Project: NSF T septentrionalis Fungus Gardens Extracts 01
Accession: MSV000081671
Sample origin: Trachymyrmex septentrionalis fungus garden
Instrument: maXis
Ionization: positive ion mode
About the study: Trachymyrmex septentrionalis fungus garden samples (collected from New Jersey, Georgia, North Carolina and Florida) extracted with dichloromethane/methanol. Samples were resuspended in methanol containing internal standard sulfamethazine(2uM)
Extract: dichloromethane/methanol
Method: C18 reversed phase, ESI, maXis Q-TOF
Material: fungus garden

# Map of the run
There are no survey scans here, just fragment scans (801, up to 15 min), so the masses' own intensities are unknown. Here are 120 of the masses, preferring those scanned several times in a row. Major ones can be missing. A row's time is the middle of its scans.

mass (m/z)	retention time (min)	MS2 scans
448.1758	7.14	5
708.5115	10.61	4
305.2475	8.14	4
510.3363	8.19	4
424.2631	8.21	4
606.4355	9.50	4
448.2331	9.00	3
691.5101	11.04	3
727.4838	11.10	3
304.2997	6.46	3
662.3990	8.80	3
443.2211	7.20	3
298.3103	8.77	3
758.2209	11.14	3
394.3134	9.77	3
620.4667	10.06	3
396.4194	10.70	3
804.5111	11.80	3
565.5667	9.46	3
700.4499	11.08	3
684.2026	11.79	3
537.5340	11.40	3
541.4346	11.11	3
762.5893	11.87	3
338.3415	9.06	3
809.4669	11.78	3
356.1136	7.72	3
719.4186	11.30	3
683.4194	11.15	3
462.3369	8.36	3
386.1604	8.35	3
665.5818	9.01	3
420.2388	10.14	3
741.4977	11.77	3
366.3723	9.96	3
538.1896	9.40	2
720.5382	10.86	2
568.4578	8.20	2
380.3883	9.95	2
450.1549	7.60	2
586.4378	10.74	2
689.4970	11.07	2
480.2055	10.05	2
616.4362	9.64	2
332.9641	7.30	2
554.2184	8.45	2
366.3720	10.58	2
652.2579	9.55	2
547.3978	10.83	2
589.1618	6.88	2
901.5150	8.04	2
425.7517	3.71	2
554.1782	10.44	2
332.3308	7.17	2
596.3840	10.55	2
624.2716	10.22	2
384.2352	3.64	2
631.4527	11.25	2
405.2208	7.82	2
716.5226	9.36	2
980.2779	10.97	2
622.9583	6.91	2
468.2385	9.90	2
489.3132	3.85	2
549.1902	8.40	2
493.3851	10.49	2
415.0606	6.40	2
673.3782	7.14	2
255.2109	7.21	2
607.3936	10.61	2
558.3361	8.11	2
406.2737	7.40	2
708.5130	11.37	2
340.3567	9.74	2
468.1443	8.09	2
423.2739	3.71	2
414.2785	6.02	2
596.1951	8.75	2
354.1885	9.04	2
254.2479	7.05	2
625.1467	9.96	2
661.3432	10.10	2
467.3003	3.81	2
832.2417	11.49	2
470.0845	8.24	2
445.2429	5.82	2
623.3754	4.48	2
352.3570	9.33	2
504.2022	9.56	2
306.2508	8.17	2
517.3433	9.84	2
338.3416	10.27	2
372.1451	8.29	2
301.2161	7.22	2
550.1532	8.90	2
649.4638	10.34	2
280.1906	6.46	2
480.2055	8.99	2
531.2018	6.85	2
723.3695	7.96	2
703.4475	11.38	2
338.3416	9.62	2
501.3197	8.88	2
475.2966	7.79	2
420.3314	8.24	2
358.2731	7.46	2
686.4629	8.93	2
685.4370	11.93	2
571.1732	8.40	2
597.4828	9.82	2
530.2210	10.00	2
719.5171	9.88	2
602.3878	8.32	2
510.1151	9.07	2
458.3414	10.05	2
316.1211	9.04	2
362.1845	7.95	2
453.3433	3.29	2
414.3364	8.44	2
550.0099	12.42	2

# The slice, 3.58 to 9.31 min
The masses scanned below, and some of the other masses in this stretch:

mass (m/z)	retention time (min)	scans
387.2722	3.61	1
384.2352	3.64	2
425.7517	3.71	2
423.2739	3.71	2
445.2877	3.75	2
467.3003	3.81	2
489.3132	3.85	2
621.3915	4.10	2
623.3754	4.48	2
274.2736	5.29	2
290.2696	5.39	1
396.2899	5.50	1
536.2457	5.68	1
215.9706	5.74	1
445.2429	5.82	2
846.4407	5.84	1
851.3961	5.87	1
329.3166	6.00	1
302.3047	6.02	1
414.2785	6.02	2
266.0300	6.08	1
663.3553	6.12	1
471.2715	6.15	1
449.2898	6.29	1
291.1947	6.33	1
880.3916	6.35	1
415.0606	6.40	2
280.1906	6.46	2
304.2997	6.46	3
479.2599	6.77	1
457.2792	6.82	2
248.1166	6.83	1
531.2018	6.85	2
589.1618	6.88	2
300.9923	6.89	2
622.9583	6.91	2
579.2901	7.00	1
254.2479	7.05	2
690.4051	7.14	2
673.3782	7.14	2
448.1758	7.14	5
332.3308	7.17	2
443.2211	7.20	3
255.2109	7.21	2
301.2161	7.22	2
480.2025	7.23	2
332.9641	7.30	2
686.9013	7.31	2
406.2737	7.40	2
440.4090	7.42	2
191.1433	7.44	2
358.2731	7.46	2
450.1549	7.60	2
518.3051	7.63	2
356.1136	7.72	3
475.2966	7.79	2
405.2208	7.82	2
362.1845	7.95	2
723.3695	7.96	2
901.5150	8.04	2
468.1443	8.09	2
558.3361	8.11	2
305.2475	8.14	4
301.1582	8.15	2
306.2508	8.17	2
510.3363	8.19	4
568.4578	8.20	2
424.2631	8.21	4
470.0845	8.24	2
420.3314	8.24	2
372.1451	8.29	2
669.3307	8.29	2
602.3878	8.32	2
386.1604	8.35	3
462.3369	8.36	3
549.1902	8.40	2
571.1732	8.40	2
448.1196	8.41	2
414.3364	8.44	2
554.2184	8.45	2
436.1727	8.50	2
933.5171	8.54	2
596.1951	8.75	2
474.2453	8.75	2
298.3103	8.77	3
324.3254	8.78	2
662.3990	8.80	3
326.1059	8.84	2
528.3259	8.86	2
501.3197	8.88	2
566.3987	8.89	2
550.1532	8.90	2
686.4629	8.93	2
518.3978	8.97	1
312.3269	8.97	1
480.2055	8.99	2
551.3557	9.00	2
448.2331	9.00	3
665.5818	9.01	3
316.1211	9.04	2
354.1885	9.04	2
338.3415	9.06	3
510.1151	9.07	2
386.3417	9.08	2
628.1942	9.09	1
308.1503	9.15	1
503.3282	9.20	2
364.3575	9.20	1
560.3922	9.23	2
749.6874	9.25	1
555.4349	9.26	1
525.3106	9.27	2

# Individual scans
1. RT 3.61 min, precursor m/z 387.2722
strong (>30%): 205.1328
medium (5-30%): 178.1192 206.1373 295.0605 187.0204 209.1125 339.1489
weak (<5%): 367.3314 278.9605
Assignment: The ion is C20H36N4NaO2+.
Peak assignments:
205.1328 C12H17N2O+
178.1192 C9H17NNaO+

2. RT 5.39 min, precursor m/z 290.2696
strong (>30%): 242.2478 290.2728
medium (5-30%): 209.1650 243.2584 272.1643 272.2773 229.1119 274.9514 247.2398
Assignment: Best ion formula, uncertain: C16H36NO3+. This scan alone may not settle the call.
Peak assignments:
242.2478 C15H32NO+ loss of CH4O2

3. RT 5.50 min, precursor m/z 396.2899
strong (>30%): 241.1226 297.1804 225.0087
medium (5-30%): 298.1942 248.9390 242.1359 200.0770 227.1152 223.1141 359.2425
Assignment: Best ion formula, uncertain: C26H38NO2+. Some main peaks are unassigned, so the spectrum may be mixed.

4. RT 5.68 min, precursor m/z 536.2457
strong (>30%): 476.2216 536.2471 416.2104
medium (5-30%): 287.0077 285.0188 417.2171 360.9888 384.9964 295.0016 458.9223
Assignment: Best ion formula, uncertain: C25H39NNaO10+. This scan alone may not settle the call.

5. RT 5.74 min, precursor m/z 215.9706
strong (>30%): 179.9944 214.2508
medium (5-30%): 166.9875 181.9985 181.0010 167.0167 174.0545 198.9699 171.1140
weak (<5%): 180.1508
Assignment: The ion is C8H7ClNS2+. This scan alone may not settle the call. Some main peaks are unassigned, so the spectrum may be mixed.

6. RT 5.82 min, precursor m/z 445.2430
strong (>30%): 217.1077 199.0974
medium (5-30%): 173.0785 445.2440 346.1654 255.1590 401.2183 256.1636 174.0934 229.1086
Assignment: Best ion formula, uncertain: C22H37O9+. This ion alone may not settle the call.
Peak assignments:
445.2440 C22H37O9+ (precursor)
401.2183 C20H33O8+ loss of C2H4O
255.1590 C14H23O4+
217.1077 C10H17O5+

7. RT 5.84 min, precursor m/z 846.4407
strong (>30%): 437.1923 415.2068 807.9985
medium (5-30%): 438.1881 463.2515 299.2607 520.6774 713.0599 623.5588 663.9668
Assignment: Best ion formula, uncertain: C48H64NO12+. This ion alone may not settle the call.

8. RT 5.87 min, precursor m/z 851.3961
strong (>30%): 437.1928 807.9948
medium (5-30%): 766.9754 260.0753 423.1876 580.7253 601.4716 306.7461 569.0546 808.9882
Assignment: Best ion formula, uncertain: C48H60NaO12+. This scan alone may not settle the call. Some main peaks are unassigned, so the spectrum may be mixed.

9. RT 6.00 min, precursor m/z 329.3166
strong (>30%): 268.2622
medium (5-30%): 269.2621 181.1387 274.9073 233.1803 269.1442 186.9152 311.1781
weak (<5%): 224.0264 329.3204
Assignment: The ion is C19H41N2O2+. This scan alone may not settle the call.
Possible structures for C19H40N2O2 [M+H]+ (probability):
N,N-dimethyl-3-(tetradecanoylamino)propan-1-amine oxide, CCCCCCCCCCCCCC(=O)NCCC[N+](C)(C)[O-] 0.28
other 0.72
Peak assignments:
268.2622 C17H34NO+ loss of C2H7NO

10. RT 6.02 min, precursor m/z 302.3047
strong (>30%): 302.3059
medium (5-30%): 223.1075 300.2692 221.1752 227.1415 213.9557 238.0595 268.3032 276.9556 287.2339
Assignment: Best ion formula, uncertain: C18H40NO2+.

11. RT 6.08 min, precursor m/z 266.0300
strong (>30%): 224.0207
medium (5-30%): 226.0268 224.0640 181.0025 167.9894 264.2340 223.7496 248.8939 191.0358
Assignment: Tentatively 3-(1,3-Benzothiazol-2-ylthio)pentane-2,4-dione, CC(=O)C(Sc1nc2ccccc2s1)C(C)=O (C12H11NO2S2, [M+H]+). This scan alone may not settle the call.
Possible structures for C12H11NO2S2 [M+H]+ (probability):
3-(1,3-Benzothiazol-2-ylthio)pentane-2,4-dione, CC(=O)C(Sc1nc2ccccc2s1)C(C)=O 0.69
other 0.31
Peak assignments:
224.0207 C10H10NOS2+ loss of C2H2O

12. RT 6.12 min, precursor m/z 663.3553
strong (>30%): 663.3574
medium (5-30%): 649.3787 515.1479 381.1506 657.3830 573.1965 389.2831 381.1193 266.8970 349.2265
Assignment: Best ion formula, uncertain: C30H56NaO14+. This ion alone may not settle the call. Some main peaks are unassigned, so the spectrum may be mixed.

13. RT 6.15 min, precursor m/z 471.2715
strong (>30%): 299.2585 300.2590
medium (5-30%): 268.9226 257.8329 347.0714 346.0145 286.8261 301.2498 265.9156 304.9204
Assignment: Best ion formula, uncertain: C26H40NaO6+. This scan alone may not settle the call.
Peak assignments:
301.2498 C19H34NaO+
299.2585 C18H35O3+

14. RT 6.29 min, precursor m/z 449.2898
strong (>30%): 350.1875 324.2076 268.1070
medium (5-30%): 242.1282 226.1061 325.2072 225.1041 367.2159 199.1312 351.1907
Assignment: Ion C27H37N4O2+, likely [M+H]+ of C27H36N4O2; structure open.
Possible structures for C27H36N4O2 [M+H]+ (probability):
O=C(Nc1ccc(Cc2ccc(NC(=O)NC3CCCCC3)cc2)cc1)NC1CCCCC1 0.56
other 0.44
Peak assignments:
367.2159 C26H27N2+
350.1875 C21H24N3O2+ loss of C6H13N
324.2076 C20H26N3O+
268.1070 C15H14N3O2+
242.1282 C14H16N3O+

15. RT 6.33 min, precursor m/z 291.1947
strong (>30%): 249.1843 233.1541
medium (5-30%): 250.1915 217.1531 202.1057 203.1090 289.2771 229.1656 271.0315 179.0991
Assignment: The ion is C18H27O3+. This scan alone may not settle the call.
Possible structures for C18H26O3 [M+H]+ (probability):
Inocoterone acetate, CCC1=C2CCC3(C)C(OC(C)=O)CCC3C2CCC1=O 0.11
other 0.89
Peak assignments:
250.1915 C16H26O2+•
249.1843 C16H25O2+ loss of C2H2O
233.1541 C15H21O2+ loss of C3H6O

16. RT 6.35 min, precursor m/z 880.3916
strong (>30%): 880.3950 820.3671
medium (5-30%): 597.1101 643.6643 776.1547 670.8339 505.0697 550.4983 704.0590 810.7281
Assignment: Best ion formula, uncertain: C40H63O21+. The selected precursor is its M+1 isotope peak.

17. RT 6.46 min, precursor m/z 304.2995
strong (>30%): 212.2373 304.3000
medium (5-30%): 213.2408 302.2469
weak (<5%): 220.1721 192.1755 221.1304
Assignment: The ion is C21H38N+. This scan alone may not settle the call.
Peak assignments:
304.3000 C21H38N+ (precursor)
212.2373 C14H30N+ loss of C7H8

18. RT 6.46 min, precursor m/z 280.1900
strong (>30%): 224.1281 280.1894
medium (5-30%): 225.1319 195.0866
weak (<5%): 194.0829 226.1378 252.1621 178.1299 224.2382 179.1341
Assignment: Ion C16H26NO3+, likely [M+H]+ of C16H25NO3; structure open. This scan alone may not settle the call.
Peak assignments:
280.1894 C16H26NO3+ (precursor)
224.1281 C12H18NO3+ loss of C4H8

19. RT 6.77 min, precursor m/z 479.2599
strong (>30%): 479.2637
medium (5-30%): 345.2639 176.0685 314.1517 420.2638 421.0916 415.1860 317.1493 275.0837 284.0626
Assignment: Best ion formula, uncertain: C24H40NaO8+. This ion alone may not settle the call.

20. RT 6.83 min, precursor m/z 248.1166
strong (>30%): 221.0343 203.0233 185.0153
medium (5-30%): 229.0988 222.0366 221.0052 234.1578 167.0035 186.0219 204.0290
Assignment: Likely metal adduct ion.

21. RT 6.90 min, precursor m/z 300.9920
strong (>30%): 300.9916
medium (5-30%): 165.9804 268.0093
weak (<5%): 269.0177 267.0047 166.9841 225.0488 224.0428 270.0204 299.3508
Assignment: The ion is C14H9N2S3+. This scan alone may not settle the call.

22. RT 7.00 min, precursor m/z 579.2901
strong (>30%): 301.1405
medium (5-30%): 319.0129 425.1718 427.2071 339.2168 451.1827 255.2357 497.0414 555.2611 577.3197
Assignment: Best ion formula, uncertain: C32H44NaO8+. This scan alone may not settle the call.
Peak assignments:
427.2071 C23H32NaO6+
339.2168 C19H31O5+
301.1405 C16H22NaO4+

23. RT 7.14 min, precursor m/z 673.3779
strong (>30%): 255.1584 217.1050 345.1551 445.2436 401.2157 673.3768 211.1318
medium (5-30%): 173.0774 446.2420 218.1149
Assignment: The ion is C34H57O13+. This ion alone may not settle the call.
Peak assignments:
673.3768 C34H57O13+ (precursor)
445.2436 C22H37O9+
401.2157 C20H33O8+
345.1551 C16H25O8+
255.1584 C14H23O4+
211.1318 C12H19O3+

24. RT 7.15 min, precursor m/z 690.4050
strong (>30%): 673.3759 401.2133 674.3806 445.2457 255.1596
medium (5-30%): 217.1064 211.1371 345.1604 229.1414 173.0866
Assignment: The ion is C34H60NO13+. This scan alone may not settle the call.

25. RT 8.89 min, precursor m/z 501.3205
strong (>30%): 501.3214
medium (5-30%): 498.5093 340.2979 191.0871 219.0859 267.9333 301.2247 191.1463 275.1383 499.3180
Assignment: Best ion formula, uncertain: C30H45O6+. This scan alone may not settle the call.

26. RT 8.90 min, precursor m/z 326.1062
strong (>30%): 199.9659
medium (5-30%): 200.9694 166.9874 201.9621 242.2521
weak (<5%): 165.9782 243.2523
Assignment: Best ion formula, uncertain: C16H24NS3+.
Peak assignments:
199.9659 C7H6NS3+
165.9782 C7H4NS2+

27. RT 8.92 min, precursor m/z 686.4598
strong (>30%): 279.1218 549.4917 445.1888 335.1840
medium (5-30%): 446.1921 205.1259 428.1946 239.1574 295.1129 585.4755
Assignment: The ion is C40H64NO8+. This scan alone may not settle the call.
Peak assignments:
335.1840 C19H27O5+
295.1129 C22H15O+
279.1218 C15H19O5+

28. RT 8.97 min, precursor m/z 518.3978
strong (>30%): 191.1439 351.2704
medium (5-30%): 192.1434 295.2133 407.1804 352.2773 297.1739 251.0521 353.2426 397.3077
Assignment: Best ion formula, uncertain: C35H52NO2+. This scan alone may not settle the call.

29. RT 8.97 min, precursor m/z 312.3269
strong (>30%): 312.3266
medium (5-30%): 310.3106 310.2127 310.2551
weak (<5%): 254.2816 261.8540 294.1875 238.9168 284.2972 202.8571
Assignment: Best ion formula, uncertain: C20H42NO+. This scan alone may not settle the call.

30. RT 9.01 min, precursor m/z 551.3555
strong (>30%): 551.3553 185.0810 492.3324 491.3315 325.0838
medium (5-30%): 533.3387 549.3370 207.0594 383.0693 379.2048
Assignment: Best ion formula, uncertain: C29H52NaO8+. This scan alone may not settle the call. Some main peaks are unassigned, so the spectrum may be mixed.

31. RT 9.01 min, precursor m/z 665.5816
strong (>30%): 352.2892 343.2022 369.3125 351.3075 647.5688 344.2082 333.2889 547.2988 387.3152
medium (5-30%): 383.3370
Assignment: Best ion formula, uncertain: C40H77N2O5+.

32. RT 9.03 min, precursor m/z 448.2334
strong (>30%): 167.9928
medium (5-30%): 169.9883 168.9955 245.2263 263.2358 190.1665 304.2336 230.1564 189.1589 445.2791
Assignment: Ion C25H38NO2S2+, likely [M+H]+ of C25H37NO2S2; structure open.
Possible structures for C25H37NO2S2 [M+H]+ (probability):
CCCCCCC(O)CC=CCCCCCCCC(=O)Sc1nc2ccccc2s1 (in silico) 0.19
other 0.81
Peak assignments:
263.2358 C18H31O+
245.2263 C18H29+
230.1564 C12H24NOS+
167.9928 C7H6NS2+

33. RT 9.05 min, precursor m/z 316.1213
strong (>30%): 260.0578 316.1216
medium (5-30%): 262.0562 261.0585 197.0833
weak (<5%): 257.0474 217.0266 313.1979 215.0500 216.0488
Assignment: [M+H]+ of C17H18ClN3O, probably Bumetrizole, Cc1cc(-n2nc3ccc(Cl)cc3n2)c(O)c(C(C)(C)C)c1.
Possible structures for C17H18ClN3O [M+H]+ (probability):
Bumetrizole, Cc1cc(-n2nc3ccc(Cl)cc3n2)c(O)c(C(C)(C)C)c1 0.82
other 0.18
Peak assignments:
316.1216 C17H19ClN3O+ (precursor)
260.0578 C13H11ClN3O+ (piece *c1cc(C)cc(-n2nc3ccc(Cl)cc3n2)c1O)
257.0474 C14H10ClN2O+ loss of C3H9N
197.0833 C10H14ClN2+

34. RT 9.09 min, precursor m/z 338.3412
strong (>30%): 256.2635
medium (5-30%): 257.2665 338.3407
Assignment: Likely N-cyclohexylhexadecanamide, CCCCCCCCCCCCCCCC(=O)NC1CCCCC1 or a close isomer (C22H43NO, [M+H]+).
Peak assignments:
338.3407 C22H44NO+ (precursor)
256.2635 C16H34NO+ loss of C6H10

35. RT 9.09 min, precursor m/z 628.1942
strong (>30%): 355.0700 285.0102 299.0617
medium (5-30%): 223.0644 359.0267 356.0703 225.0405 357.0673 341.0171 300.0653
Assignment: Likely siloxane background ion.

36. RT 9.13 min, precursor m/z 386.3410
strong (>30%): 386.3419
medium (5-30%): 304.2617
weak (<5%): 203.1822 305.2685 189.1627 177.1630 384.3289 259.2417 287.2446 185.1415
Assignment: Best ion formula, uncertain: C26H44NO+.

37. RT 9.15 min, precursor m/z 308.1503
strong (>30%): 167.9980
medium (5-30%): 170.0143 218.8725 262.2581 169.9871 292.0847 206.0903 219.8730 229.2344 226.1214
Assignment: Best ion formula, uncertain: C17H26NS2+. This scan alone may not settle the call. Some main peaks are unassigned, so the spectrum may be mixed.

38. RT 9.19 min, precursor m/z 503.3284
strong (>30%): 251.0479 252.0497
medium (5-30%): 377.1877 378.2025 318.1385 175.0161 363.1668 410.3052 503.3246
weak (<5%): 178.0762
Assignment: Ion C30H48O4P+, likely [M+H]+ of C30H47O4P; structure open.

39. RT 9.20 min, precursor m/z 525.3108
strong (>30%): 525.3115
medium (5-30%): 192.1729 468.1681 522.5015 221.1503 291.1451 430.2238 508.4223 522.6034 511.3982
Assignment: Elutes with scan 38, and together they fit one molecule, C30H47O4P, as [M+H]+ there and [M+Na]+ here. That would make the ion C30H47NaO4P+.

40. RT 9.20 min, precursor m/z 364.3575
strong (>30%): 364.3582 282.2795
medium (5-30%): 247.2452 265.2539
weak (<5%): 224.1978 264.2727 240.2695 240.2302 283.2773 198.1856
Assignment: Best ion formula, uncertain: C24H46NO+. This scan alone may not settle the call.

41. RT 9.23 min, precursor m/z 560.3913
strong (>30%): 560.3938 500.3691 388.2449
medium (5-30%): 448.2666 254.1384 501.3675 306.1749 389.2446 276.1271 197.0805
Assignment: Best ion formula, uncertain: C31H55NNaO6+. This scan alone may not settle the call.

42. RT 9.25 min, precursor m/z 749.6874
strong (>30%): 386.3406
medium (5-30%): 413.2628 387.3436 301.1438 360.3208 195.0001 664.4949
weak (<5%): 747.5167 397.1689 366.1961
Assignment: Best ion formula, uncertain: C48H90N2NaO2+. This scan alone may not settle the call.

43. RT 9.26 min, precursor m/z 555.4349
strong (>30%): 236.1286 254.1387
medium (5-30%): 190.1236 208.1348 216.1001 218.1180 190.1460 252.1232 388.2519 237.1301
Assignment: Ion C31H59N2O6+, likely [M+NH4]+ of C31H55NO6; structure open. This ion alone may not settle the call.
Peak assignments:
254.1387 C13H20NO4+
252.1232 C13H18NO4+
236.1286 C13H18NO3+
218.1180 C13H16NO2+
190.1460 C12H18N2+•

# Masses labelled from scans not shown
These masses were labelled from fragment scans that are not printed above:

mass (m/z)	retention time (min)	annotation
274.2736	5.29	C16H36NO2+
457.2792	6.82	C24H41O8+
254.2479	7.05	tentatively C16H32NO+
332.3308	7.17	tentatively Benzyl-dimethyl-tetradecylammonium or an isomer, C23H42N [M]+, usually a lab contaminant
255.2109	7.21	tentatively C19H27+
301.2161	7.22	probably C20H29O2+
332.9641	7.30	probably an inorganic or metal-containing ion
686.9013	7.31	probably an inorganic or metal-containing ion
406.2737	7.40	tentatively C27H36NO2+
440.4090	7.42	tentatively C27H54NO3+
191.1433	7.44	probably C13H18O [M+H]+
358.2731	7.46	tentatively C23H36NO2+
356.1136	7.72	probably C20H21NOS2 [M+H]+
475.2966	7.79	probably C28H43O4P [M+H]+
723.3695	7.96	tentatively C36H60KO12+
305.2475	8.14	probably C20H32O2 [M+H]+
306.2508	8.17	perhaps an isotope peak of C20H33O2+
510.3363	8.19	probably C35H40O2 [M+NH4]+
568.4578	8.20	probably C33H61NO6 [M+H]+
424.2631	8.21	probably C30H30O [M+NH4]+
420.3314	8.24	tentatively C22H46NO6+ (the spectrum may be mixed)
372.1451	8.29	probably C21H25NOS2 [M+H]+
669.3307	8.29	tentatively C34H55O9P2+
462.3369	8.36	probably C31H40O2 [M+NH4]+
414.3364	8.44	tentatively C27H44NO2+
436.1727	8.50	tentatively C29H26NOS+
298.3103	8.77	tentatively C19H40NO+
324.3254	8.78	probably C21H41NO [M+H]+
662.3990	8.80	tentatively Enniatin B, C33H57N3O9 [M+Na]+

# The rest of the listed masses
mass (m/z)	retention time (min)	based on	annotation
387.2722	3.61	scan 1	C20H36N4NaO2+
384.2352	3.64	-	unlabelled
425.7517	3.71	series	probably a PEG-type polymer or detergent, in a series 44.026 Da apart in neutral mass
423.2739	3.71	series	probably a PEG-type polymer or detergent, in a series 44.026 Da apart in neutral mass
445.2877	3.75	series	probably a PEG-type polymer or detergent, in a series 44.026 Da apart in neutral mass
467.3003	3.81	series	probably a PEG-type polymer or detergent, in a series 44.026 Da apart in neutral mass
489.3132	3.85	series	probably a PEG-type polymer or detergent, in a series 44.026 Da apart in neutral mass
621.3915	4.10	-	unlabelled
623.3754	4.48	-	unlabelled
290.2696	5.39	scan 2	tentatively C16H36NO3+
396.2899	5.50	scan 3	tentatively C26H38NO2+ (the spectrum may be mixed)
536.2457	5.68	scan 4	tentatively C25H39NNaO10+
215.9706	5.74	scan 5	probably C8H7ClNS2+ (the spectrum may be mixed)
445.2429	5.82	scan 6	tentatively C22H37O9+
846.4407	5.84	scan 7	tentatively C48H64NO12+
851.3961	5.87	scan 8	tentatively C48H60NaO12+ (the spectrum may be mixed)
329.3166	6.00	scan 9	probably C19H41N2O2+
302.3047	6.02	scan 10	tentatively C18H40NO2+
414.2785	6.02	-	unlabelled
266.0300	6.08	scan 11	tentatively 3-(1,3-Benzothiazol-2-ylthio)pentane-2,4-dione, C12H11NO2S2 [M+H]+, usually a lab contaminant
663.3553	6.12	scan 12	tentatively C30H56NaO14+ (the spectrum may be mixed)
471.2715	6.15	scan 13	tentatively C26H40NaO6+
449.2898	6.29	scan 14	probably C27H36N4O2 [M+H]+
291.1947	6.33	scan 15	probably C18H27O3+
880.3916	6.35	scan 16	perhaps an isotope peak of C40H63O21+
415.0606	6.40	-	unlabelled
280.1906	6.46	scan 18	probably C16H25NO3 [M+H]+
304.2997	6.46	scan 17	probably C21H38N+
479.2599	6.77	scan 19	tentatively C24H40NaO8+
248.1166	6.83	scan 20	probably a metal adduct ion
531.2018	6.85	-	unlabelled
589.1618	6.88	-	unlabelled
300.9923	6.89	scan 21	probably C14H9N2S3+
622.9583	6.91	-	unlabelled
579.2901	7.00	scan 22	tentatively C32H44NaO8+
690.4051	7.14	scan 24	probably C34H60NO13+
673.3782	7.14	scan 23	probably C34H57O13+
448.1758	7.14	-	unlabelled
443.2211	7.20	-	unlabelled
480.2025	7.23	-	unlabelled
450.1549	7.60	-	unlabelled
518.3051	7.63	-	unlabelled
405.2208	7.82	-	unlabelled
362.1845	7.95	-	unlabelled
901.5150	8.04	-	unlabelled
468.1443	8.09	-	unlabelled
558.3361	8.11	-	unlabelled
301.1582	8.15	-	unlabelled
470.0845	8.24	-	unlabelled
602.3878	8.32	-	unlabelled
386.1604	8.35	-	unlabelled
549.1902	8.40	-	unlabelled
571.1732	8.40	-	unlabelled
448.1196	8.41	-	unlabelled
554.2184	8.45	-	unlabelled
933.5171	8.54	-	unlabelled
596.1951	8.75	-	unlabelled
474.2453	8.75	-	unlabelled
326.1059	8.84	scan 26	tentatively C16H24NS3+
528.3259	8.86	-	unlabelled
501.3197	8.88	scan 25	tentatively C30H45O6+
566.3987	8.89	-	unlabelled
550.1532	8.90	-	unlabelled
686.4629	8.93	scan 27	probably C40H64NO8+
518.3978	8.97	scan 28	tentatively C35H52NO2+
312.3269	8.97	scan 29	tentatively C20H42NO+
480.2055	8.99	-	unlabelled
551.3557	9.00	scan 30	tentatively C29H52NaO8+ (the spectrum may be mixed)
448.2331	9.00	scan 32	probably C25H37NO2S2 [M+H]+
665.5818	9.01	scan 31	tentatively C40H77N2O5+
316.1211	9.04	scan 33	likely Bumetrizole, C17H18ClN3O [M+H]+, usually a lab contaminant
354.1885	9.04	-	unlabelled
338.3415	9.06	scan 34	likely N-cyclohexylhexadecanamide or an isomer, C22H43NO [M+H]+, usually a lab contaminant
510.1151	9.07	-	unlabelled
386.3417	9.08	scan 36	tentatively C26H44NO+
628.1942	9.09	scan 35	probably a siloxane background ion
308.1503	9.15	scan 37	tentatively C17H26NS2+ (the spectrum may be mixed)
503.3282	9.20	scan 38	probably C30H47O4P [M+H]+
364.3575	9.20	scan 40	tentatively C24H46NO+
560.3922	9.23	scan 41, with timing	probably [M+Na]+ of the molecule that gives 555.4349 (C31H55NO6)
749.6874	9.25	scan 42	tentatively C48H90N2NaO2+
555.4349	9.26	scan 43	probably C31H55NO6 [M+NH4]+
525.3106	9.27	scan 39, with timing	probably [M+Na]+ of the molecule that gives 503.3282 (C30H47O4P)

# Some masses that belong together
- At 9.20 min, 2 masses probably come from one molecule, C30H47O4P: 503.3282 [M+H]+ and 525.3106 [M+Na]+.
- At 9.26 min, 2 masses probably come from one molecule, C31H55NO6: 555.4349 [M+NH4]+ and 560.3922 [M+Na]+.